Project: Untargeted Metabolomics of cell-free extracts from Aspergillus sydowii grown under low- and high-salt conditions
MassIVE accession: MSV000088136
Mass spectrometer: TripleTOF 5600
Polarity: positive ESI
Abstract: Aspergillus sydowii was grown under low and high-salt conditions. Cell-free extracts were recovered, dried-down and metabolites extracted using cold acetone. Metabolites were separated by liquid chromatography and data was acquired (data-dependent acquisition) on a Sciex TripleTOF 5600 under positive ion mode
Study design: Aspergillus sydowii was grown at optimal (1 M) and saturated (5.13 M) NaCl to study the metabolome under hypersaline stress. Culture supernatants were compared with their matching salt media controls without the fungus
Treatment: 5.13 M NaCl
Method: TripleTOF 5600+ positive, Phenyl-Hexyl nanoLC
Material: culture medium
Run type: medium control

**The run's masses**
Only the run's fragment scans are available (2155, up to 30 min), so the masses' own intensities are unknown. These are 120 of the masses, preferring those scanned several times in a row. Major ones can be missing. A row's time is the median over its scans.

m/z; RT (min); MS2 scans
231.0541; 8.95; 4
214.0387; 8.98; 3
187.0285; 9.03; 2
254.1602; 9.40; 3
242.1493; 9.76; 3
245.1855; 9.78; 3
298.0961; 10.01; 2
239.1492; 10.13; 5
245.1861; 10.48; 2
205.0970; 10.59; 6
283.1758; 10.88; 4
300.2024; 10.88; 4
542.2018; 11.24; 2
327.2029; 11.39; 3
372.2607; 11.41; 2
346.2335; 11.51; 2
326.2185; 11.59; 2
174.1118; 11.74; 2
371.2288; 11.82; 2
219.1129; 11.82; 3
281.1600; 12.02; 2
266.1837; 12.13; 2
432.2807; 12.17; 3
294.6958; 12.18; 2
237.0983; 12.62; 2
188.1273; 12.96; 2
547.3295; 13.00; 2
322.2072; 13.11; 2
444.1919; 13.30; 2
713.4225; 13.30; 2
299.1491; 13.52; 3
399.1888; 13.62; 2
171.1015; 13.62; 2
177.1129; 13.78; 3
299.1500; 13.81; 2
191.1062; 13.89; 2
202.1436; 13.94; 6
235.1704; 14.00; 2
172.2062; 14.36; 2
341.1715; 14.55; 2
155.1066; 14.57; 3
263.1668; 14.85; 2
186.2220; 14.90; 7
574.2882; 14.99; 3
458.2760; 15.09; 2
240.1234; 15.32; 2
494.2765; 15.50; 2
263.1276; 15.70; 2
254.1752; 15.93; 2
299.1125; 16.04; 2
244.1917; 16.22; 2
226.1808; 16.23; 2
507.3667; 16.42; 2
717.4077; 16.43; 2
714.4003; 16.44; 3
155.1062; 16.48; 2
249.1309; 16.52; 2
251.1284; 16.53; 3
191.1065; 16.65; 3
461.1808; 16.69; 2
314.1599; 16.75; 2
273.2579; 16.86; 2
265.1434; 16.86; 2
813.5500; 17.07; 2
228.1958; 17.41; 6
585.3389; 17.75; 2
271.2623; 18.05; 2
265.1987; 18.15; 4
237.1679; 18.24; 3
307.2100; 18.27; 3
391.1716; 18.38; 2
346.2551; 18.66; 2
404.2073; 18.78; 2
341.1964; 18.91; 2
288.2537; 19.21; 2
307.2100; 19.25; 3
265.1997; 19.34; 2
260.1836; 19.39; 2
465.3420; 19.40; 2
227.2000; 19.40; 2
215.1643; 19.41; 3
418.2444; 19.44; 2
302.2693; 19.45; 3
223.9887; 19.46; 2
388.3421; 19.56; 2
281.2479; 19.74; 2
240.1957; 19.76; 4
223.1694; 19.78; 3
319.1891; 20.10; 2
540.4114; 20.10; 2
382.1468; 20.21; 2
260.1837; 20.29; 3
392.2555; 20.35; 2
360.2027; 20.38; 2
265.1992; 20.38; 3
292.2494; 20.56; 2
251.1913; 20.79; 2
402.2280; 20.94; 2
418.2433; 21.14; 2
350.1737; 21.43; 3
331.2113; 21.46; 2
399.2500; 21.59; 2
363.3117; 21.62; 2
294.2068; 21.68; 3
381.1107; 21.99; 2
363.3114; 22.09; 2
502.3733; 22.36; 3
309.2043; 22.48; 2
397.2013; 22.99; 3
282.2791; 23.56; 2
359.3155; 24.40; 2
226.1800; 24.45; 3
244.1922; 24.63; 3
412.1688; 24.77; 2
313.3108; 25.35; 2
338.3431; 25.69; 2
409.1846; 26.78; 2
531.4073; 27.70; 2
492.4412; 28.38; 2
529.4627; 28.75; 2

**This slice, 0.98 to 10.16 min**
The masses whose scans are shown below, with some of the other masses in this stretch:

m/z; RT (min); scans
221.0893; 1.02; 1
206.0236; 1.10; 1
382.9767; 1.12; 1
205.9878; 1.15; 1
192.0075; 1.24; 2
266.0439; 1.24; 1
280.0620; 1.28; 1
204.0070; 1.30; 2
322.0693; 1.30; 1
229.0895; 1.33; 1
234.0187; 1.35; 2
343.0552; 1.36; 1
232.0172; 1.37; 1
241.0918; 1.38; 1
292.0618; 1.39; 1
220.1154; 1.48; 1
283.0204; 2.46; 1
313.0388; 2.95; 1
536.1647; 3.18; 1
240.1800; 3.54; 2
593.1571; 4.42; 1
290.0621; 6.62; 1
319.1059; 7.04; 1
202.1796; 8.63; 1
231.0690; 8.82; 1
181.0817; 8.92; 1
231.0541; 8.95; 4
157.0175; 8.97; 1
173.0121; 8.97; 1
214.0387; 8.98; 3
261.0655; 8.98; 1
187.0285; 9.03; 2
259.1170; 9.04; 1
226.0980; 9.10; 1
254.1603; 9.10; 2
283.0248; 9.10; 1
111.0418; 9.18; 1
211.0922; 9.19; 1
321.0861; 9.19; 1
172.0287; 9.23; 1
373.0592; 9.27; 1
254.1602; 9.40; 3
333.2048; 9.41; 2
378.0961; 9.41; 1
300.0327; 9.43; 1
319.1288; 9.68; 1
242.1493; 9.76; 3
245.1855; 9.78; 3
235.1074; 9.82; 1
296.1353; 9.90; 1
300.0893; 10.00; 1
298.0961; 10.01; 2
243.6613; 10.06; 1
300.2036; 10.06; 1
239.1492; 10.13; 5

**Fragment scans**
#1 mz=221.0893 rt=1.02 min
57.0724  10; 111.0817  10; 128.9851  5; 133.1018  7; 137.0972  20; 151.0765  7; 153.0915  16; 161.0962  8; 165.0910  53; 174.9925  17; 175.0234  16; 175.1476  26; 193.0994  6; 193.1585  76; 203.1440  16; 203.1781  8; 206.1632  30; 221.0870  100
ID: Best ion formula, uncertain: C9H14N2NaO3+. Another ion of the same compound would help confirm this.

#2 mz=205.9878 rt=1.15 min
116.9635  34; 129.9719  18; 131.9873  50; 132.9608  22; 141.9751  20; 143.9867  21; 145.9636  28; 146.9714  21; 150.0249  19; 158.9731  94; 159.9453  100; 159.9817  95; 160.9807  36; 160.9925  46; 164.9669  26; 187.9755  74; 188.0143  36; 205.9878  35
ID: Reads as inorganic or metal-containing ion. Estimated probability 0.80.

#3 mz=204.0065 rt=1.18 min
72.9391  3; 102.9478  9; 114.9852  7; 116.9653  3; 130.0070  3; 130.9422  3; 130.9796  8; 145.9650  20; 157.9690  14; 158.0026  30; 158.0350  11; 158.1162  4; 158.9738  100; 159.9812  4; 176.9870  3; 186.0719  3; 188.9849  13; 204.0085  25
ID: Reads as inorganic or metal-containing ion. Estimated probability 0.80.

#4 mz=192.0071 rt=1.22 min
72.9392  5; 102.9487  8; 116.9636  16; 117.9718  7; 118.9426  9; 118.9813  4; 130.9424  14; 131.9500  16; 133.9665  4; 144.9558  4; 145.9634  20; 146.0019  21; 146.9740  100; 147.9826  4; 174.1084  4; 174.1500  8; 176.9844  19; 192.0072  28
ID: Reads as inorganic or metal-containing ion. Estimated probability 0.80.

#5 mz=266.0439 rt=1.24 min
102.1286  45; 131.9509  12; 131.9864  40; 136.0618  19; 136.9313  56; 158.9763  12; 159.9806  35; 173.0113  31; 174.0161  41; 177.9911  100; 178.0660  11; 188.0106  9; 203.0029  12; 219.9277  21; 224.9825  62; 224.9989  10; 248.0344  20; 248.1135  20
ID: Precursor loses H2O to 248.0344. No confident formula. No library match.

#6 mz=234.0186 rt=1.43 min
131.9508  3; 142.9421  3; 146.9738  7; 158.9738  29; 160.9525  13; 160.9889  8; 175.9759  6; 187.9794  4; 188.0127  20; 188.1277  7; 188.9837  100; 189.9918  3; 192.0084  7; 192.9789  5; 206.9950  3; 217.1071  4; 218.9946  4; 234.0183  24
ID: Reads as inorganic or metal-containing ion. Estimated probability 0.80.

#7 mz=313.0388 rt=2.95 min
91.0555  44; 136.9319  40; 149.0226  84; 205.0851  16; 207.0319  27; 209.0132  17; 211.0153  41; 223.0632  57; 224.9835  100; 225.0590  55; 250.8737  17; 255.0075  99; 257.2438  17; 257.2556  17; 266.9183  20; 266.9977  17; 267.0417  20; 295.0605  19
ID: Precursor loses C2H6O to 266.9977. Small ions: 91.0555 C7H7+. Possible markers: 91.0555 (benzyl or tropylium). No confident formula. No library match.

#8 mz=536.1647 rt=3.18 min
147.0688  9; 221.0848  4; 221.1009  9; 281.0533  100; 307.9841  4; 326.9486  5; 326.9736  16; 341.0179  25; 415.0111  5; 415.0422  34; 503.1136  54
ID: Reads as siloxane background ion. Estimated probability 0.95.

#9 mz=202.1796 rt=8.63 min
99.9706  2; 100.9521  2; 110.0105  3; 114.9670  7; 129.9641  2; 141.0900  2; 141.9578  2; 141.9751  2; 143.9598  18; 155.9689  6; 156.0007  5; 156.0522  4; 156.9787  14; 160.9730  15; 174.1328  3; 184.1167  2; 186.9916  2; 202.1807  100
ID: Best ion formula, uncertain: C11H24NO2+.

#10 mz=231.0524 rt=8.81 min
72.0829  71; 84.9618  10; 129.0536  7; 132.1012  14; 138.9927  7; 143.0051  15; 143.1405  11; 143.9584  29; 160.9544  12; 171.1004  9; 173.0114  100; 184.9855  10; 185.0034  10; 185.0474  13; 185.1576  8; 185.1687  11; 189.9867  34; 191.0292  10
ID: Precursor loses CH2O2 to 185.0474. No confident formula. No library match.

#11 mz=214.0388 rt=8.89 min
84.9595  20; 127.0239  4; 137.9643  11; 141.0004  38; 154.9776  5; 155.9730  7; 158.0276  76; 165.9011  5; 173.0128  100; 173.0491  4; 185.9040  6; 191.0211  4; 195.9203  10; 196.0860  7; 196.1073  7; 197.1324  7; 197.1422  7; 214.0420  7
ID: No confident formula. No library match.

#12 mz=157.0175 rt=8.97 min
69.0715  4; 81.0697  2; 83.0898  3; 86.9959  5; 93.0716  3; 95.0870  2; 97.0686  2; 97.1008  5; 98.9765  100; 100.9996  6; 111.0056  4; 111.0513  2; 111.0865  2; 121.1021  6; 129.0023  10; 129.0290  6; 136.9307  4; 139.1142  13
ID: No confident formula. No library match.

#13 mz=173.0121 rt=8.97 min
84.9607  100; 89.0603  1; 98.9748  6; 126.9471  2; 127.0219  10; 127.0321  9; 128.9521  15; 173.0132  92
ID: Reads as inorganic or metal-containing ion. Estimated probability 0.80.

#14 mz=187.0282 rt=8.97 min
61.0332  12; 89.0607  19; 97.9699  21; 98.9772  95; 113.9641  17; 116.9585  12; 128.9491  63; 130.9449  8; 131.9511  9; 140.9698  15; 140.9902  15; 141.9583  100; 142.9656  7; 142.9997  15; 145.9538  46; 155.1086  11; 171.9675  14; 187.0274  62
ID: Reads as inorganic or metal-containing ion. Estimated probability 0.80.

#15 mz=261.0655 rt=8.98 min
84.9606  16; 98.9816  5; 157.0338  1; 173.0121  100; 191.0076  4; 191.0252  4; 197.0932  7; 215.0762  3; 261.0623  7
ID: Tentative formulas, best first: C7H19O6P2+, score 0.28. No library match.

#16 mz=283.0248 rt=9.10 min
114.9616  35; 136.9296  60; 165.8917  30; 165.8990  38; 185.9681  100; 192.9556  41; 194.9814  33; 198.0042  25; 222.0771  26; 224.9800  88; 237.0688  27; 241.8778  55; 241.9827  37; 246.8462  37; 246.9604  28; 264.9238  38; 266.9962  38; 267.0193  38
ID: Reads as inorganic or metal-containing ion. This scan alone may not settle the call. Estimated probability 0.70.

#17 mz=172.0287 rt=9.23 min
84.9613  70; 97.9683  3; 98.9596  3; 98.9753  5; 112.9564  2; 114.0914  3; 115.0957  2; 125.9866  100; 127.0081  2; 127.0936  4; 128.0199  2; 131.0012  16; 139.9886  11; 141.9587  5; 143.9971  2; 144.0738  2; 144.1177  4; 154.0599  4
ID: Reads as inorganic or metal-containing ion. Estimated probability 0.80.

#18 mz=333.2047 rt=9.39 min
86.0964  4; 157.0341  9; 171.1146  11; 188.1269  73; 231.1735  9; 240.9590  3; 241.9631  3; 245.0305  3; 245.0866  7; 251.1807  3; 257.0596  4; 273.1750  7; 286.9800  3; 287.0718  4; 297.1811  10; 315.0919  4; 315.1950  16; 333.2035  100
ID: Precursor loses H2O to 315.1950. Small ions: 86.0964 C5H12N+. No confident formula. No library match.

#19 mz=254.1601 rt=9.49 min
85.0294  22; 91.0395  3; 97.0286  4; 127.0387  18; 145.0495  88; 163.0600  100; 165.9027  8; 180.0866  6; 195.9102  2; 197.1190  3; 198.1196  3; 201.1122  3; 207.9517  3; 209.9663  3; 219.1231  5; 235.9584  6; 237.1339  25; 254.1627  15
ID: Best ion formula, uncertain: C10H24NO6+. Some main peaks are unassigned, so the spectrum may be mixed.

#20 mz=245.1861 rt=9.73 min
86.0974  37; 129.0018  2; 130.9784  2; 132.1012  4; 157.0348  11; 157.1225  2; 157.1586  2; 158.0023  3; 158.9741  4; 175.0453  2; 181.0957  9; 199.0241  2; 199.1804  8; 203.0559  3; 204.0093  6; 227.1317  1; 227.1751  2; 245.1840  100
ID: Precursor loses CH2O2 to 199.1804. Tentative formulas, best first: C12H25N2O3+, score 0.80. The first would be C12H24N2O3 as [M+H]+. Under C12H25N2O3+: fragment formulas: 227.1751 C12H23N2O2+, 199.1804 C11H23N2O+, 157.1586 C10H21O+, 157.1225 C9H17O2+, 86.0974 C5H12N+. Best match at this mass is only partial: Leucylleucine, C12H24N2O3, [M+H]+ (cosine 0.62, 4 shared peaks).

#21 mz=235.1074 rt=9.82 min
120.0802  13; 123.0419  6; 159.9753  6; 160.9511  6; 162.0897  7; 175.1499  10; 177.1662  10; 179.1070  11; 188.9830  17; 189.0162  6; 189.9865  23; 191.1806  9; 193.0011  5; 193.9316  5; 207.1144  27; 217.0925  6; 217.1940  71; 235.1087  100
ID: Best ion formula, uncertain: C12H15N2O3+.

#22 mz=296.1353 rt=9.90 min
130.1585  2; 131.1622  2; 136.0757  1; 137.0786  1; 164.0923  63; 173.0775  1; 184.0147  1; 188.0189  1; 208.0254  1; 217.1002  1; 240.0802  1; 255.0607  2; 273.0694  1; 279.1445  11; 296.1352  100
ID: Precursor loses C5H8O4 to 164.0923. Tentative formulas, best first: C11H22NO8+, score 0.22. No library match.

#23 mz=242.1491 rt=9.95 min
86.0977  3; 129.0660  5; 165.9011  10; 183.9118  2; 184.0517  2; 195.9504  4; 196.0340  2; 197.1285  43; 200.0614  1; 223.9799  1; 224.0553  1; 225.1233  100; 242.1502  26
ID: Likely CC(C)CC1NC(=O)C(CCC(N)=O)NC1=O or a close isomer (C11H19N3O3, [M+H]+). Estimated probability 0.71. Likely class: Carboxylic acids and derivatives.
Peak formulas, by exact mass: 129.0660 C5H9N2O2+; 197.1285 C10H17N2O2+; 225.1233 C11H17N2O3+; 242.1502 C11H20N3O3+ precursor

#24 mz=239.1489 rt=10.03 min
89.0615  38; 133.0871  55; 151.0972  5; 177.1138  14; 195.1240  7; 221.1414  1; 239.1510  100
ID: [M+H]+ of C10H22O6, probably pentaethylene glycol, OCCOCCOCCOCCOCCO. Estimated probability 0.89. Likely class: Organooxygen compounds.
Structure candidates for C10H22O6 [M+H]+, most likely first: pentaethylene glycol, OCCOCCOCCOCCOCCO (89%); other (11%)
Peak formulas, by exact mass: 133.0871 C6H13O3+ (piece *CCOCCOCCO); 151.0972 C6H15O4+ (piece *OCCOCCOCCO); 177.1138 C8H17O4+ (piece *CCOCCOCCOCCO); 195.1240 C8H19O5+; 239.1510 C10H23O6+ precursor

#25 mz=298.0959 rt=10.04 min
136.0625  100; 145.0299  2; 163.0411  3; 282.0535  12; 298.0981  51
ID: Tentatively 5'-methylthioadenosine, CSCC1OC(n2cnc3c(N)ncnc32)C(O)C1O or a related isomer (C11H15N5O3S, [M+H]+). Estimated probability 0.66.
Structure candidates for C11H15N5O3S [M+H]+, most likely first: 5'-methylthioadenosine, CSCC1OC(n2cnc3c(N)ncnc32)C(O)C1O (34%); CC1(n2cnc3c(N)ncnc32)OC(CO)C(O)C1S (7%); CSC1C(CO)OC(n2cnc3c(N)ncnc32)C1O (4%); other (55%)
Peak formulas, by exact mass: 136.0625 C5H6N5+; 298.0981 C11H16N5O3S+ precursor

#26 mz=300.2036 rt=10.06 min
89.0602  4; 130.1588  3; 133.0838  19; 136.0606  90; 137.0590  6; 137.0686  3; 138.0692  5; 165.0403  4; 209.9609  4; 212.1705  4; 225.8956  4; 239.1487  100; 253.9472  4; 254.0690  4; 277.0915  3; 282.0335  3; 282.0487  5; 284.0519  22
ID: Best ion formula, uncertain: C12H30NO7+. The call may need more than this one scan. Estimated probability 0.67.
Peak formulas, by exact mass: 165.0403 C5H9O6+; 239.1487 C10H23O6+

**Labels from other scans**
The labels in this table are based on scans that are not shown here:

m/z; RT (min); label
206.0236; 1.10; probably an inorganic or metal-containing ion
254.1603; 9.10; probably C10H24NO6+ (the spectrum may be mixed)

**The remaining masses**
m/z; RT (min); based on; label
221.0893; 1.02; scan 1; tentatively C9H14N2NaO3+
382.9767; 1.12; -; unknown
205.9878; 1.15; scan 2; probably an inorganic or metal-containing ion
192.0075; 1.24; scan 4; probably an inorganic or metal-containing ion
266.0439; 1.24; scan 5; unknown
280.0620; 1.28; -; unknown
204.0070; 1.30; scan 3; probably an inorganic or metal-containing ion
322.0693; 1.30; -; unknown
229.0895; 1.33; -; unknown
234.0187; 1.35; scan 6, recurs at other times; probably an inorganic or metal-containing ion (perhaps background, or a peak's tail)
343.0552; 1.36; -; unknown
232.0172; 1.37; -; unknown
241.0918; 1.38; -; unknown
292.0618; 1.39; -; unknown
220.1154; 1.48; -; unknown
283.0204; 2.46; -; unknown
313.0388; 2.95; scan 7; unknown
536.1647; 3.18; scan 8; probably a siloxane background ion
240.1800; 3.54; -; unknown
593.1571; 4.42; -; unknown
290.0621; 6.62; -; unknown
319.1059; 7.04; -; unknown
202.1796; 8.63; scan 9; tentatively C11H24NO2+
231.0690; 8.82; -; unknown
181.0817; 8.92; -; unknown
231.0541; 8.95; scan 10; unknown
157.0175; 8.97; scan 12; unknown
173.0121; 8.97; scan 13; probably an inorganic or metal-containing ion
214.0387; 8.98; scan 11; unknown
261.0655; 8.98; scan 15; unknown
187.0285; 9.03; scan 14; probably an inorganic or metal-containing ion
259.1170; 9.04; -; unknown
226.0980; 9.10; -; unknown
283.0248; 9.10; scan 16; probably an inorganic or metal-containing ion
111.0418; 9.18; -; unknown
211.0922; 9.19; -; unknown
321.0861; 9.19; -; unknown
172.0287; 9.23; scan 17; probably an inorganic or metal-containing ion
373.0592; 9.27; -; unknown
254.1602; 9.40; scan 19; tentatively C10H24NO6+ (the spectrum may be mixed)
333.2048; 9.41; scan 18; unknown
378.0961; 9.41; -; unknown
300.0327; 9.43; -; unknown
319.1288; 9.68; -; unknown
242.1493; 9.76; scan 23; likely CC(C)CC1NC(=O)C(CCC(N)=O)NC1=O or an isomer, C11H19N3O3 [M+H]+
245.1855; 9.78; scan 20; unknown
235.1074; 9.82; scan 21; tentatively C12H15N2O3+
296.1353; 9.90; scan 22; unknown
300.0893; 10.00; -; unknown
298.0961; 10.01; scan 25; tentatively 5'-methylthioadenosine or an isomer, C11H15N5O3S [M+H]+
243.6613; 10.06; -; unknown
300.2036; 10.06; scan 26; tentatively C12H30NO7+
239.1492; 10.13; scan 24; likely pentaethylene glycol, C10H22O6 [M+H]+, usually a lab contaminant